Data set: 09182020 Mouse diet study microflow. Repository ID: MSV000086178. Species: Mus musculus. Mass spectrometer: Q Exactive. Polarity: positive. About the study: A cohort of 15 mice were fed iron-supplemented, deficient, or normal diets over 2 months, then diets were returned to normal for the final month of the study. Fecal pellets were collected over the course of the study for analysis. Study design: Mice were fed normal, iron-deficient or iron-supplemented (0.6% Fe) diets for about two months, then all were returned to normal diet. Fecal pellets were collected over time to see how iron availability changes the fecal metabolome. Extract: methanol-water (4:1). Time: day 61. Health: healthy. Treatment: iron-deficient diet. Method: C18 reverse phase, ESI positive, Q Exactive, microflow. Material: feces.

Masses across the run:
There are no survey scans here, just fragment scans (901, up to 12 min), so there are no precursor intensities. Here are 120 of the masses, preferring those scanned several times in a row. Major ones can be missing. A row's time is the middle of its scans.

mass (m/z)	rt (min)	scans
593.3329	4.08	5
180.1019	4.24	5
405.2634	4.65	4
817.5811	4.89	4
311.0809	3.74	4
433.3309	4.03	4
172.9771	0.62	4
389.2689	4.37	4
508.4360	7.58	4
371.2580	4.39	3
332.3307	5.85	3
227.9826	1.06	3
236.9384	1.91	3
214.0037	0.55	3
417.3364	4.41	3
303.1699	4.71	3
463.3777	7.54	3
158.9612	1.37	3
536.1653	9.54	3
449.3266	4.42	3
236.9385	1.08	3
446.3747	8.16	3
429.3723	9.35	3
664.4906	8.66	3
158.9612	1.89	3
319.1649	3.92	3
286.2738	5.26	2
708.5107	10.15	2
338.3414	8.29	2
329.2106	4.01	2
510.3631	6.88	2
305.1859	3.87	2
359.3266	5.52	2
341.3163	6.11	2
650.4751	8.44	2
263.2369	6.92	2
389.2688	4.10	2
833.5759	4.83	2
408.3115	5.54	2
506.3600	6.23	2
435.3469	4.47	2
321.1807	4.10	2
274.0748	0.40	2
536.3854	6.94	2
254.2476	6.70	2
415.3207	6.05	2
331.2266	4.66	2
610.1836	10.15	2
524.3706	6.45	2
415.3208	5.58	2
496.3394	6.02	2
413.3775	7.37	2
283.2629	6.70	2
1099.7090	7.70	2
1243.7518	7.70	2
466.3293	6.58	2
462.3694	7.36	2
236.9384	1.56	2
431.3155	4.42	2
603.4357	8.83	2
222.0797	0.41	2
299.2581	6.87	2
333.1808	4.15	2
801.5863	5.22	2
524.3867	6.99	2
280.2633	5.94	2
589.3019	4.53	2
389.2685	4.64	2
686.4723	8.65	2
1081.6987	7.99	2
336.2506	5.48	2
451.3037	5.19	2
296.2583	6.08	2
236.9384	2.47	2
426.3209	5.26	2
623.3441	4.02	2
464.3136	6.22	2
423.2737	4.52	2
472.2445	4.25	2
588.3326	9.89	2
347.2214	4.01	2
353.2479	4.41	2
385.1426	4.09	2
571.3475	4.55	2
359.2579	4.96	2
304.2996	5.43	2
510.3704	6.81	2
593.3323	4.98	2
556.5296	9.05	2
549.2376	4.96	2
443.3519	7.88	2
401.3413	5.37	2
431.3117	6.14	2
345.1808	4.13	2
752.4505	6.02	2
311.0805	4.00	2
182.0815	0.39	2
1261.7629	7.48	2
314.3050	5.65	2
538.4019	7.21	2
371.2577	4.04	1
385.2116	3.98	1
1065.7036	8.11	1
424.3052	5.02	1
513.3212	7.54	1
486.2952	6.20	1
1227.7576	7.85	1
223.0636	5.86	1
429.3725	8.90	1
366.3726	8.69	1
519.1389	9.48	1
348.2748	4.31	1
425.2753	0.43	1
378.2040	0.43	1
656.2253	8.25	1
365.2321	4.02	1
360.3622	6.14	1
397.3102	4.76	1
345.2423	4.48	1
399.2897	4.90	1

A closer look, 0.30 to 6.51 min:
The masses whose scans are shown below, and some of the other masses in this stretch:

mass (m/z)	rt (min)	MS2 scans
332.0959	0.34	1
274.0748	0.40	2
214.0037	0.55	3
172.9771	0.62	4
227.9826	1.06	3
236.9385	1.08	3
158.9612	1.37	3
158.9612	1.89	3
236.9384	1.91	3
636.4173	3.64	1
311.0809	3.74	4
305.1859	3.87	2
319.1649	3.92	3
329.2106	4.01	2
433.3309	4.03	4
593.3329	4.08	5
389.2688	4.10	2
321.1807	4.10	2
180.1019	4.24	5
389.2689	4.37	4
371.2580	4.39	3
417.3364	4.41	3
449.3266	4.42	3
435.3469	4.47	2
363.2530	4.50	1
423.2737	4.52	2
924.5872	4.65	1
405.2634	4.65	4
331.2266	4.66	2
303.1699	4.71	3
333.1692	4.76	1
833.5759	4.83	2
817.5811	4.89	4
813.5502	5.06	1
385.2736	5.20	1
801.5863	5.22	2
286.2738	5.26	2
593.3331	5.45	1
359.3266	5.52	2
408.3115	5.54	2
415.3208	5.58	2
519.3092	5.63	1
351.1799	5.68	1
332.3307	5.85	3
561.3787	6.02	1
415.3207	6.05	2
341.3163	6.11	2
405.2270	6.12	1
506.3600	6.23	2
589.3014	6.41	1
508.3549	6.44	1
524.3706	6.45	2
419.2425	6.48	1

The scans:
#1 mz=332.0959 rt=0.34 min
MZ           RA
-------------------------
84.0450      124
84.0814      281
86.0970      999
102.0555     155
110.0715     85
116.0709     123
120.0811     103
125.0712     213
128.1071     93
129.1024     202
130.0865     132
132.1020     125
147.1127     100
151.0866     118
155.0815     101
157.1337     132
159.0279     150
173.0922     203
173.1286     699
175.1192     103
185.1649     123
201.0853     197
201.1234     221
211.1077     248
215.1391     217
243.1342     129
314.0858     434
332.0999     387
Mass differences fit H2O to 314.0858. Fragments with one fitting formula: 173.0922 C7H13N2O3+, 155.0815 C7H11N2O2+, 151.0866 C8H11N2O+, 132.1020 C6H14NO2+, 130.0865 C6H12NO2+, 129.1024 C6H13N2O+, 128.1071 C7H14NO+, 125.0712 C6H9N2O+, 120.0811 C8H10N+, 116.0709 C5H10NO2+, 110.0715 C5H8N3+, 102.0555 C4H8NO2+, 86.0970 C5H12N+, 84.0814 C5H10N+, 84.0450 C4H6NO+. No formula scored well. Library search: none.

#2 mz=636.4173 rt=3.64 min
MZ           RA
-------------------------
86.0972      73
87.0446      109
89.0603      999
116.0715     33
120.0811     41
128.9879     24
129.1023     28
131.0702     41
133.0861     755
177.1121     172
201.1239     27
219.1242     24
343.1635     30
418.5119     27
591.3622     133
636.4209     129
Best ion formula, uncertain: C28H62NO14+. Likely class: Organooxygen compounds.
Structure candidates for C28H58O14 [M+NH4]+, most likely first: OCCOCCOCCOCCOCCOCCOCCCCOCCOCCOCCOCCOCCOCCO (in silico) 10%; CCOCCOCCOCCOCCOCCOCCOCCOCCOCCOCCOCCOCCOCCO 4%; none of these 86%
Peaks: m/z 87.0446 C4H7O2+; m/z 89.0603 C4H9O2+; m/z 131.0702 C6H11O3+; m/z 133.0861 C6H13O3+; m/z 177.1121 C8H17O4+; m/z 636.4209 C28H62NO14+ precursor

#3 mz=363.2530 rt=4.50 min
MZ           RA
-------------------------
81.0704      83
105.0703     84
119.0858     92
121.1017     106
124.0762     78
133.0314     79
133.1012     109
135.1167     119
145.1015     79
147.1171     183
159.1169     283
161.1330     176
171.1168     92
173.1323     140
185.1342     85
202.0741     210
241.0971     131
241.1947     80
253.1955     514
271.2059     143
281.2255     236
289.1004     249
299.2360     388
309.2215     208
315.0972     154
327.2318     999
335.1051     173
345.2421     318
C22H35O4+; most likely C22H34O4 as [M+H]+. No structure assigned. Likely class: Steroids and steroid derivatives.
Structure candidates, most likely first: Dinorhyocholic acid, CC(C(=O)O)C1CCC2C3C(O)C(O)C4CC(O)CCC4(C)C3CCC12C as [M+H-H2O]+ 12%; CC1C(=O)OC2CC3C4CCC5CC(O)C(O)CC5(C)C4CCC3(C)C21 as [M+H]+ 9%; CC(C(=O)O)C1CCC2C3CCC4CC(O)CCC4(C)C3C(=O)CC12C as [M+H]+ 8%; Dinoravicholic acid, CC(C(=O)O)C1C(O)CC2C3C(O)CC4CC(O)CCC4(C)C3CCC21C as [M+H-H2O]+ 7%; none of these 64%
Peaks: m/z 81.0704 C6H9+; m/z 105.0703 C8H9+; m/z 119.0858 C9H11+; m/z 121.1017 C9H13+; m/z 133.1012 C10H13+; m/z 135.1167 C10H15+; m/z 145.1015 C11H13+; m/z 147.1171 C11H15+; m/z 159.1169 C12H15+; m/z 161.1330 C12H17+; m/z 171.1168 C13H15+; m/z 173.1323 C13H17+; m/z 241.1947 C18H25+; m/z 253.1955 C19H25+; m/z 271.2059 C19H27O+; m/z 309.2215 C22H29O+; m/z 327.2318 C22H31O2+; m/z 345.2421 C22H33O3+

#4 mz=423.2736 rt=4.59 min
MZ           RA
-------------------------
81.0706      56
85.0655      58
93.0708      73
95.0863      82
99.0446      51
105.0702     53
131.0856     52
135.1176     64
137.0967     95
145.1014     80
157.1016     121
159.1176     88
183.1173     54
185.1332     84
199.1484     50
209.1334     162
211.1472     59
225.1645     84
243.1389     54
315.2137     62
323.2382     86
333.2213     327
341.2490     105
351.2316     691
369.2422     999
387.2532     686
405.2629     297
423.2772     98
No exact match. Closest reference: 3-alpha-7-beta-12-keto, CC(CCC(=O)O)C1CCC2C3C(O)CC4CC(O)CCC4(C)C3CC(=O)C12C ([M+H]+ 407.2792), shifted by +15.9949 (+O). So [M+H]+ of C24H38O6. The scaffold is a hypothesis.
Peaks: m/z 81.0706 C6H9+; m/z 93.0708 C7H9+; m/z 95.0863 C7H11+; m/z 105.0702 C8H9+; m/z 131.0856 C10H11+; m/z 137.0967 C9H13O+; m/z 145.1014 C11H13+; m/z 157.1016 C12H13+; m/z 159.1176 C12H15+; m/z 183.1173 C14H15+; m/z 185.1332 C14H17+; m/z 199.1484 C15H19+; m/z 209.1334 C16H17+; m/z 225.1645 C17H21+; m/z 323.2382 C23H31O+; m/z 333.2213 C24H29O+; m/z 341.2490 C23H33O2+; m/z 351.2316 C24H31O2+; m/z 369.2422 C24H33O3+; m/z 387.2532 C24H35O4+; m/z 405.2629 C24H37O5+; m/z 423.2772 C24H39O6+ precursor

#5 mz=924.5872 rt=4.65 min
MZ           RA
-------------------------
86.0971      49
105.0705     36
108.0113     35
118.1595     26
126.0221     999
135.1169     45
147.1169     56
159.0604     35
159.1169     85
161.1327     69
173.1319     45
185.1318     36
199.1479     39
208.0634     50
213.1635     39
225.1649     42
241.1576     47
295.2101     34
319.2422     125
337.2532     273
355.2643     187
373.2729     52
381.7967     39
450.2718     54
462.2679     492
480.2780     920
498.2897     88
Fragments with one fitting formula: 161.1327 C12H17+, 159.1169 C12H15+, 147.1169 C11H15+. No formula scored well. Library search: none.

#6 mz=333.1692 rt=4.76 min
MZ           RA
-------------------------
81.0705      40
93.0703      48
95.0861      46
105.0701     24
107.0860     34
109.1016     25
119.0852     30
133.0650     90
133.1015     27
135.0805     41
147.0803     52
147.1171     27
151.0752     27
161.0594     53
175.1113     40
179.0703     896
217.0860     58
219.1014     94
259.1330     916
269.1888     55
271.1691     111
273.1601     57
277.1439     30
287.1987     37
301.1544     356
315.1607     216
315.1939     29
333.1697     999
Ion formula C19H25O5+; adduct and structure open.
Peaks: m/z 81.0705 C6H9+; m/z 93.0703 C7H9+; m/z 95.0861 C7H11+; m/z 133.0650 C9H9O+; m/z 135.0805 C9H11O+; m/z 147.0803 C10H11O+; m/z 161.0594 C10H9O2+; m/z 175.1113 C12H15O+; m/z 179.0703 C10H11O3+; m/z 217.0860 C13H13O3+; m/z 219.1014 C13H15O3+; m/z 259.1330 C16H19O3+; m/z 271.1691 C18H23O2+; m/z 333.1697 C19H25O5+ precursor

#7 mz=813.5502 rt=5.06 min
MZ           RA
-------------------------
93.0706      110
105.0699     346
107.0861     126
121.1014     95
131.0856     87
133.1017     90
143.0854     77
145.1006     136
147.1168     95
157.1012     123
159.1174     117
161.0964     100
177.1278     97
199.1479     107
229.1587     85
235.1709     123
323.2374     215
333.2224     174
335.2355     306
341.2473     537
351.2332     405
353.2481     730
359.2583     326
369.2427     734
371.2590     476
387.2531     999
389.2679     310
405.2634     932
Best ion formula, uncertain: C48H77O10+.
Peaks: m/z 93.0706 C7H9+; m/z 105.0699 C8H9+; m/z 107.0861 C8H11+; m/z 121.1014 C9H13+; m/z 131.0856 C10H11+; m/z 133.1017 C10H13+; m/z 143.0854 C11H11+; m/z 145.1006 C11H13+; m/z 147.1168 C11H15+; m/z 157.1012 C12H13+; m/z 159.1174 C12H15+; m/z 161.0964 C11H13O+; m/z 177.1278 C12H17O+; m/z 199.1479 C15H19+; m/z 229.1587 C16H21O+; m/z 323.2374 C23H31O+; m/z 333.2224 C24H29O+; m/z 341.2473 C23H33O2+; m/z 351.2332 C24H31O2+; m/z 353.2481 C24H33O2+; m/z 359.2583 C23H35O3+; m/z 369.2427 C24H33O3+; m/z 371.2590 C24H35O3+; m/z 387.2531 C24H35O4+; m/z 389.2679 C24H37O4+; m/z 405.2634 C24H37O5+

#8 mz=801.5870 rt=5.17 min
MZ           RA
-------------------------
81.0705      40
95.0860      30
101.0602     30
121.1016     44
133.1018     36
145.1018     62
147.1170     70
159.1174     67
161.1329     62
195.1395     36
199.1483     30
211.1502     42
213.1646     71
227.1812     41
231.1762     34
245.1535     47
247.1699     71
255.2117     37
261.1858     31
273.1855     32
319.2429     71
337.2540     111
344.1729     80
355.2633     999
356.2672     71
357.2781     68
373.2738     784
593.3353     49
Fragments with one fitting formula: 161.1329 C12H17+, 159.1174 C12H15+, 147.1170 C11H15+, 145.1018 C11H13+. No formula scored well. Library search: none.

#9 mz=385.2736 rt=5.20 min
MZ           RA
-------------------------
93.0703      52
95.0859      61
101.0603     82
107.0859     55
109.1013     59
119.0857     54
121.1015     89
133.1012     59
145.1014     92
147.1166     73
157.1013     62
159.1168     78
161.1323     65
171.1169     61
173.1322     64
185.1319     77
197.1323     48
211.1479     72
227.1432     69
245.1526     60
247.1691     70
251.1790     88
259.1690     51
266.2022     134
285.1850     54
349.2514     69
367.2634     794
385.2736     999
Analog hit: a known compound | CC(C=CC(=O)O)C1CCC2C3C(O)CC4CC(O)CCC4(C)C3CCC12C | [M+H-H2O]+ | delta +12.0000 | +C. Ion formula C25H37O3+. The link is tentative.
Peaks: m/z 95.0859 C7H11+; m/z 107.0859 C8H11+; m/z 109.1013 C8H13+; m/z 119.0857 C9H11+; m/z 121.1015 C9H13+; m/z 133.1012 C10H13+; m/z 145.1014 C11H13+; m/z 147.1166 C11H15+; m/z 157.1013 C12H13+; m/z 159.1168 C12H15+; m/z 161.1323 C12H17+; m/z 171.1169 C13H15+; m/z 173.1322 C13H17+; m/z 185.1319 C14H17+; m/z 197.1323 C15H17+; m/z 211.1479 C16H19+; m/z 227.1432 C16H19O+; m/z 247.1691 C16H23O2+; m/z 251.1790 C19H23+; m/z 259.1690 C17H23O2+; m/z 285.1850 C19H25O2+; m/z 367.2634 C25H35O2+; m/z 385.2736 C25H37O3+ precursor

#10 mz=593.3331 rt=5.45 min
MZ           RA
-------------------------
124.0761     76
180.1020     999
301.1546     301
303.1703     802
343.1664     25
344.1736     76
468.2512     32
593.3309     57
C33H45N4O6+; most likely C33H44N4O6 as [M+H]+. No structure assigned. Likely class: Tetrapyrroles and derivatives.
Structure candidates for C33H44N4O6 [M+H]+, most likely first: Urobilinogen, CCC1=C(C)C(Cc2[nH]c(Cc3[nH]c(CC4NC(=O)C(C)=C4CC)c(C)c3CCC(=O)O)c(CCC(=O)O)c2C)NC1=O 47%; CCC1=C(C)C(Cc2[nH]c(Cc3[nH]c(CC4NC(=O)C(CC)=C4C)c(C)c3CCC(=O)O)c(CCC(=O)O)c2C)NC1=O 14%; none of these 39%
Peaks: m/z 124.0761 C7H10NO+; m/z 180.1020 C10H14NO2+; m/z 301.1546 C17H21N2O3+; m/z 303.1703 C17H23N2O3+; m/z 593.3309 C33H45N4O6+ precursor

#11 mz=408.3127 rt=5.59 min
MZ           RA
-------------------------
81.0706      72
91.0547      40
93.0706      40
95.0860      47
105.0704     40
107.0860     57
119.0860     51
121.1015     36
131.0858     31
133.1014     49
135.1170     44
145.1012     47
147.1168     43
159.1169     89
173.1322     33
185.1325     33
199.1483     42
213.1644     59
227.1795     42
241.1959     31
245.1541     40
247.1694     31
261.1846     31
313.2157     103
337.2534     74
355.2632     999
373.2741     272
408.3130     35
Ion formula C24H42NO4+; adduct and structure open. Likely class: Steroids and steroid derivatives.
Structure candidates for C24H38O4 [M+NH4]+, most likely first: Apocholic acid, CC(CCC(=O)O)C1CCC2=C3CCC4CC(O)CCC4(C)C3CC(O)C21C 37%; 7alpha-hydroxy-3-oxo-5beta-cholan-24-oate, CC(CCC(=O)O)C1CCC2C3C(O)CC4CC(=O)CCC4(C)C3CCC12C 7%; none of these 56%
Peaks: m/z 81.0706 C6H9+; m/z 93.0706 C7H9+; m/z 95.0860 C7H11+; m/z 105.0704 C8H9+; m/z 107.0860 C8H11+; m/z 119.0860 C9H11+; m/z 133.1014 C10H13+; m/z 135.1170 C10H15+; m/z 145.1012 C11H13+; m/z 147.1168 C11H15+; m/z 159.1169 C12H15+; m/z 199.1483 C15H19+; m/z 213.1644 C16H21+; m/z 313.2157 C21H29O2+; m/z 337.2534 C24H33O+; m/z 355.2632 C24H35O2+; m/z 373.2741 C24H37O3+; m/z 408.3130 C24H42NO4+ precursor

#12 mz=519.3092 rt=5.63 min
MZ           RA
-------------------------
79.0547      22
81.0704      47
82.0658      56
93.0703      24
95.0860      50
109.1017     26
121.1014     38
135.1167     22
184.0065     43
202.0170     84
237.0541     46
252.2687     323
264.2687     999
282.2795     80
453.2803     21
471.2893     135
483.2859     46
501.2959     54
Best ion formula, uncertain: C25H47N2O7S+.
Peaks: m/z 81.0704 C6H9+; m/z 82.0658 C5H8N+; m/z 95.0860 C7H11+; m/z 184.0065 C7H6NO3S+; m/z 202.0170 C7H8NO4S+; m/z 252.2687 C17H34N+; m/z 264.2687 C18H34N+; m/z 282.2795 C18H36NO+; m/z 471.2893 C24H43N2O5S+

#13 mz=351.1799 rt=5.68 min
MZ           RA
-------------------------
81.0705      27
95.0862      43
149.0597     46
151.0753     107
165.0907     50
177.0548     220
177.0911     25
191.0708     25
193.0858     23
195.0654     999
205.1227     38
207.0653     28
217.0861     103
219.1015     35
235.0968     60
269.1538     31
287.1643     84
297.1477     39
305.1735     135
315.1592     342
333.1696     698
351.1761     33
C19H27O6+; most likely C19H26O6 as [M+H]+. No structure assigned.
Peaks: m/z 95.0862 C7H11+; m/z 149.0597 C9H9O2+; m/z 151.0753 C9H11O2+; m/z 165.0907 C10H13O2+; m/z 177.0548 C10H9O3+; m/z 195.0654 C10H11O4+; m/z 217.0861 C13H13O3+; m/z 235.0968 C13H15O4+; m/z 287.1643 C18H23O3+; m/z 315.1592 C19H23O4+; m/z 333.1696 C19H25O5+

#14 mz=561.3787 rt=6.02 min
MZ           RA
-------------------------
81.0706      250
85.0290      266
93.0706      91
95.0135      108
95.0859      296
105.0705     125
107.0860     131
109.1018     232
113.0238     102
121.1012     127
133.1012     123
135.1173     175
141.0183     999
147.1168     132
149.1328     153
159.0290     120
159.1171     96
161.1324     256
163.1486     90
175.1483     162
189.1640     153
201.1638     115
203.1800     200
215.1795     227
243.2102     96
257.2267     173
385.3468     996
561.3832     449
Best ion formula, uncertain: C33H53O7+.
Peaks: m/z 81.0706 C6H9+; m/z 85.0290 C4H5O2+; m/z 93.0706 C7H9+; m/z 95.0135 C5H3O2+; m/z 95.0859 C7H11+; m/z 105.0705 C8H9+; m/z 107.0860 C8H11+; m/z 109.1018 C8H13+; m/z 113.0238 C5H5O3+; m/z 121.1012 C9H13+; m/z 133.1012 C10H13+; m/z 135.1173 C10H15+; m/z 141.0183 C6H5O4+; m/z 147.1168 C11H15+; m/z 149.1328 C11H17+; m/z 159.0290 C6H7O5+; m/z 159.1171 C12H15+; m/z 161.1324 C12H17+; m/z 163.1486 C12H19+; m/z 175.1483 C13H19+; m/z 189.1640 C14H21+; m/z 201.1638 C15H21+; m/z 203.1800 C15H23+; m/z 215.1795 C16H23+; m/z 243.2102 C18H27+; m/z 257.2267 C19H29+; m/z 385.3468 C27H45O+; m/z 561.3832 C33H53O7+ precursor

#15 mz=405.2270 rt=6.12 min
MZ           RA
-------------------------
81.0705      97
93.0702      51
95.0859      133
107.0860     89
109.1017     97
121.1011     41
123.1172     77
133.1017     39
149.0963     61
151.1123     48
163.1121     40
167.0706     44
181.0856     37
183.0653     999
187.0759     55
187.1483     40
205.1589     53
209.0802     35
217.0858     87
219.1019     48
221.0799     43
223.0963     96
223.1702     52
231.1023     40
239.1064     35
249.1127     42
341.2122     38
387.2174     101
Ion formula C23H33O6+; adduct and structure open.
Peaks: m/z 81.0705 C6H9+; m/z 93.0702 C7H9+; m/z 95.0859 C7H11+; m/z 107.0860 C8H11+; m/z 109.1017 C8H13+; m/z 121.1011 C9H13+; m/z 123.1172 C9H15+; m/z 149.0963 C10H13O+; m/z 151.1123 C10H15O+; m/z 167.0706 C9H11O3+; m/z 183.0653 C9H11O4+; m/z 187.0759 C12H11O2+; m/z 187.1483 C14H19+; m/z 205.1589 C14H21O+; m/z 217.0858 C13H13O3+; m/z 219.1019 C13H15O3+; m/z 223.0963 C12H15O4+; m/z 223.1702 C14H23O2+; m/z 249.1127 C14H17O4+; m/z 387.2174 C23H31O5+

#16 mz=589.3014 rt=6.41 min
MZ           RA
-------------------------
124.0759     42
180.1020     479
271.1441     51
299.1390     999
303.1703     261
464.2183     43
C33H41N4O6+; most likely C33H40N4O6 as [M+H]+. No structure assigned. Likely class: Tetrapyrroles and derivatives.
Peaks: m/z 124.0759 C7H10NO+; m/z 180.1020 C10H14NO2+; m/z 271.1441 C16H19N2O2+; m/z 299.1390 C17H19N2O3+; m/z 303.1703 C17H23N2O3+; m/z 464.2183 C26H30N3O5+

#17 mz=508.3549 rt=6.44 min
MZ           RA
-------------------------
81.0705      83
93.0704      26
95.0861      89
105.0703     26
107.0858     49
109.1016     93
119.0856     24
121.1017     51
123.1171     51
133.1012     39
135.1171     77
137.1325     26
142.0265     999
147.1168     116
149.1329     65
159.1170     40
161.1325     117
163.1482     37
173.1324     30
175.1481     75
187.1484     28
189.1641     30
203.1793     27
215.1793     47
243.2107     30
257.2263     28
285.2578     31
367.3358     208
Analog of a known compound (CC(C)CCCC(C)C1CCC2C3CC=C4CC(OP(=O)(O)OCCN)CCC4(C)C3CCC12C); mass difference -2.0157, -H2. That gives C29H50NO4P ([M+H]+). Probably two fewer hydrogens (one more ring or double bond); the site is not known.
Peaks: m/z 81.0705 C6H9+; m/z 93.0704 C7H9+; m/z 95.0861 C7H11+; m/z 105.0703 C8H9+; m/z 107.0858 C8H11+; m/z 109.1016 C8H13+; m/z 119.0856 C9H11+; m/z 121.1017 C9H13+; m/z 123.1171 C9H15+; m/z 133.1012 C10H13+; m/z 135.1171 C10H15+; m/z 137.1325 C10H17+; m/z 142.0265 C2H9NO4P+; m/z 147.1168 C11H15+; m/z 149.1329 C11H17+; m/z 159.1170 C12H15+; m/z 161.1325 C12H17+; m/z 163.1482 C12H19+; m/z 173.1324 C13H17+; m/z 175.1481 C13H19+; m/z 187.1484 C14H19+; m/z 189.1641 C14H21+; m/z 203.1793 C15H23+; m/z 215.1793 C16H23+; m/z 243.2107 C18H27+; m/z 257.2263 C19H29+; m/z 285.2578 C21H33+; m/z 367.3358 C27H43+

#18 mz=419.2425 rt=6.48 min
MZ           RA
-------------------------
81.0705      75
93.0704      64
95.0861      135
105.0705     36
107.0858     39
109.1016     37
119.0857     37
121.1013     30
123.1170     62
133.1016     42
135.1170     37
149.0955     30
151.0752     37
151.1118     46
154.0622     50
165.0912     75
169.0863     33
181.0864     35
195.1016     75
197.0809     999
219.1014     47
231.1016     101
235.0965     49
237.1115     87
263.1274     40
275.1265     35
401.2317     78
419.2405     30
Ion formula C24H35O6+; adduct and structure open.
Peaks: m/z 81.0705 C6H9+; m/z 93.0704 C7H9+; m/z 95.0861 C7H11+; m/z 123.1170 C9H15+; m/z 133.1016 C10H13+; m/z 151.1118 C10H15O+; m/z 165.0912 C10H13O2+; m/z 195.1016 C11H15O3+; m/z 197.0809 C10H13O4+; m/z 219.1014 C13H15O3+; m/z 231.1016 C14H15O3+; m/z 235.0965 C13H15O4+; m/z 237.1115 C13H17O4+; m/z 401.2317 C24H33O5+; m/z 419.2405 C24H35O6+ precursor

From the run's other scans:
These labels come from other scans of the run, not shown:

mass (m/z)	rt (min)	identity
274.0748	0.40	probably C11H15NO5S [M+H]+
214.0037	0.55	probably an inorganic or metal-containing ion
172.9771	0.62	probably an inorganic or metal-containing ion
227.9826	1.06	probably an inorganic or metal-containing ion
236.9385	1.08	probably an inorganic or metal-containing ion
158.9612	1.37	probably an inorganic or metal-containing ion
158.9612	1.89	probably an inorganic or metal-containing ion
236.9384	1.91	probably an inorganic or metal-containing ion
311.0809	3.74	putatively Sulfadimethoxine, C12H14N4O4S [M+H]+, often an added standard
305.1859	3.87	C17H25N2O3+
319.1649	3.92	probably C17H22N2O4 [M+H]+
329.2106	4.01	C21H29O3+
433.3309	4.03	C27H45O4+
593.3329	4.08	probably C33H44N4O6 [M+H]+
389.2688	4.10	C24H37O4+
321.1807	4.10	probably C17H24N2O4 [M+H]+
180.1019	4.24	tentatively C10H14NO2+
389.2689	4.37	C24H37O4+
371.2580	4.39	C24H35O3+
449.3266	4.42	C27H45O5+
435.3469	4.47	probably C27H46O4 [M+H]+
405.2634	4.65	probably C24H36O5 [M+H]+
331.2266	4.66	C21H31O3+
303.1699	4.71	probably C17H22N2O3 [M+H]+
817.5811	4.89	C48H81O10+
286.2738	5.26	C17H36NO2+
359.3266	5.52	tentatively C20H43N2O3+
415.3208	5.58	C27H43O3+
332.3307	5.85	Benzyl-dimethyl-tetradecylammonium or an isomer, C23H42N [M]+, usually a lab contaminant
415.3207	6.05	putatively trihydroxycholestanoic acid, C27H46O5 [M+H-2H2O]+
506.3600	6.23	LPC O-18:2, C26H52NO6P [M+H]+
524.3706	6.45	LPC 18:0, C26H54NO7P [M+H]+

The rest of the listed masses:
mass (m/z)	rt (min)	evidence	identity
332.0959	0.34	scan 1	not assigned
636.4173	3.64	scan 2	tentatively C28H62NO14+, in a PEG-type series, so probably a contaminant
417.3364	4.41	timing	probably [M+H-H2O]+ of the molecule that gives 435.3469 (C27H46O4)
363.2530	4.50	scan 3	probably C22H34O4 [M+H]+
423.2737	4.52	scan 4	probably C24H38O6 [M+H]+
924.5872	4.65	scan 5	not assigned
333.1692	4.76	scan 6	C19H25O5+
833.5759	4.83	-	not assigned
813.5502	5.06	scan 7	tentatively C48H77O10+
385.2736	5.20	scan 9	C25H37O3+
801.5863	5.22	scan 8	not assigned
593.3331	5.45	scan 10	probably C33H44N4O6 [M+H]+
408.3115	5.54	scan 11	C24H42NO4+
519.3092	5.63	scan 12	tentatively C25H47N2O7S+
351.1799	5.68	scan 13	probably C19H26O6 [M+H]+
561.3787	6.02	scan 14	tentatively C33H53O7+
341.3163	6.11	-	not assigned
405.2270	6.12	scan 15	C23H33O6+
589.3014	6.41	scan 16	probably C33H40N4O6 [M+H]+
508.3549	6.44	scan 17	probably C29H50NO4P [M+H]+
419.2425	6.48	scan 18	C24H35O6+

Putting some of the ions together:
- At 4.47 min, 2 masses probably come from one molecule, C27H46O4: 435.3469 [M+H]+ and 417.3364 [M+H-H2O]+.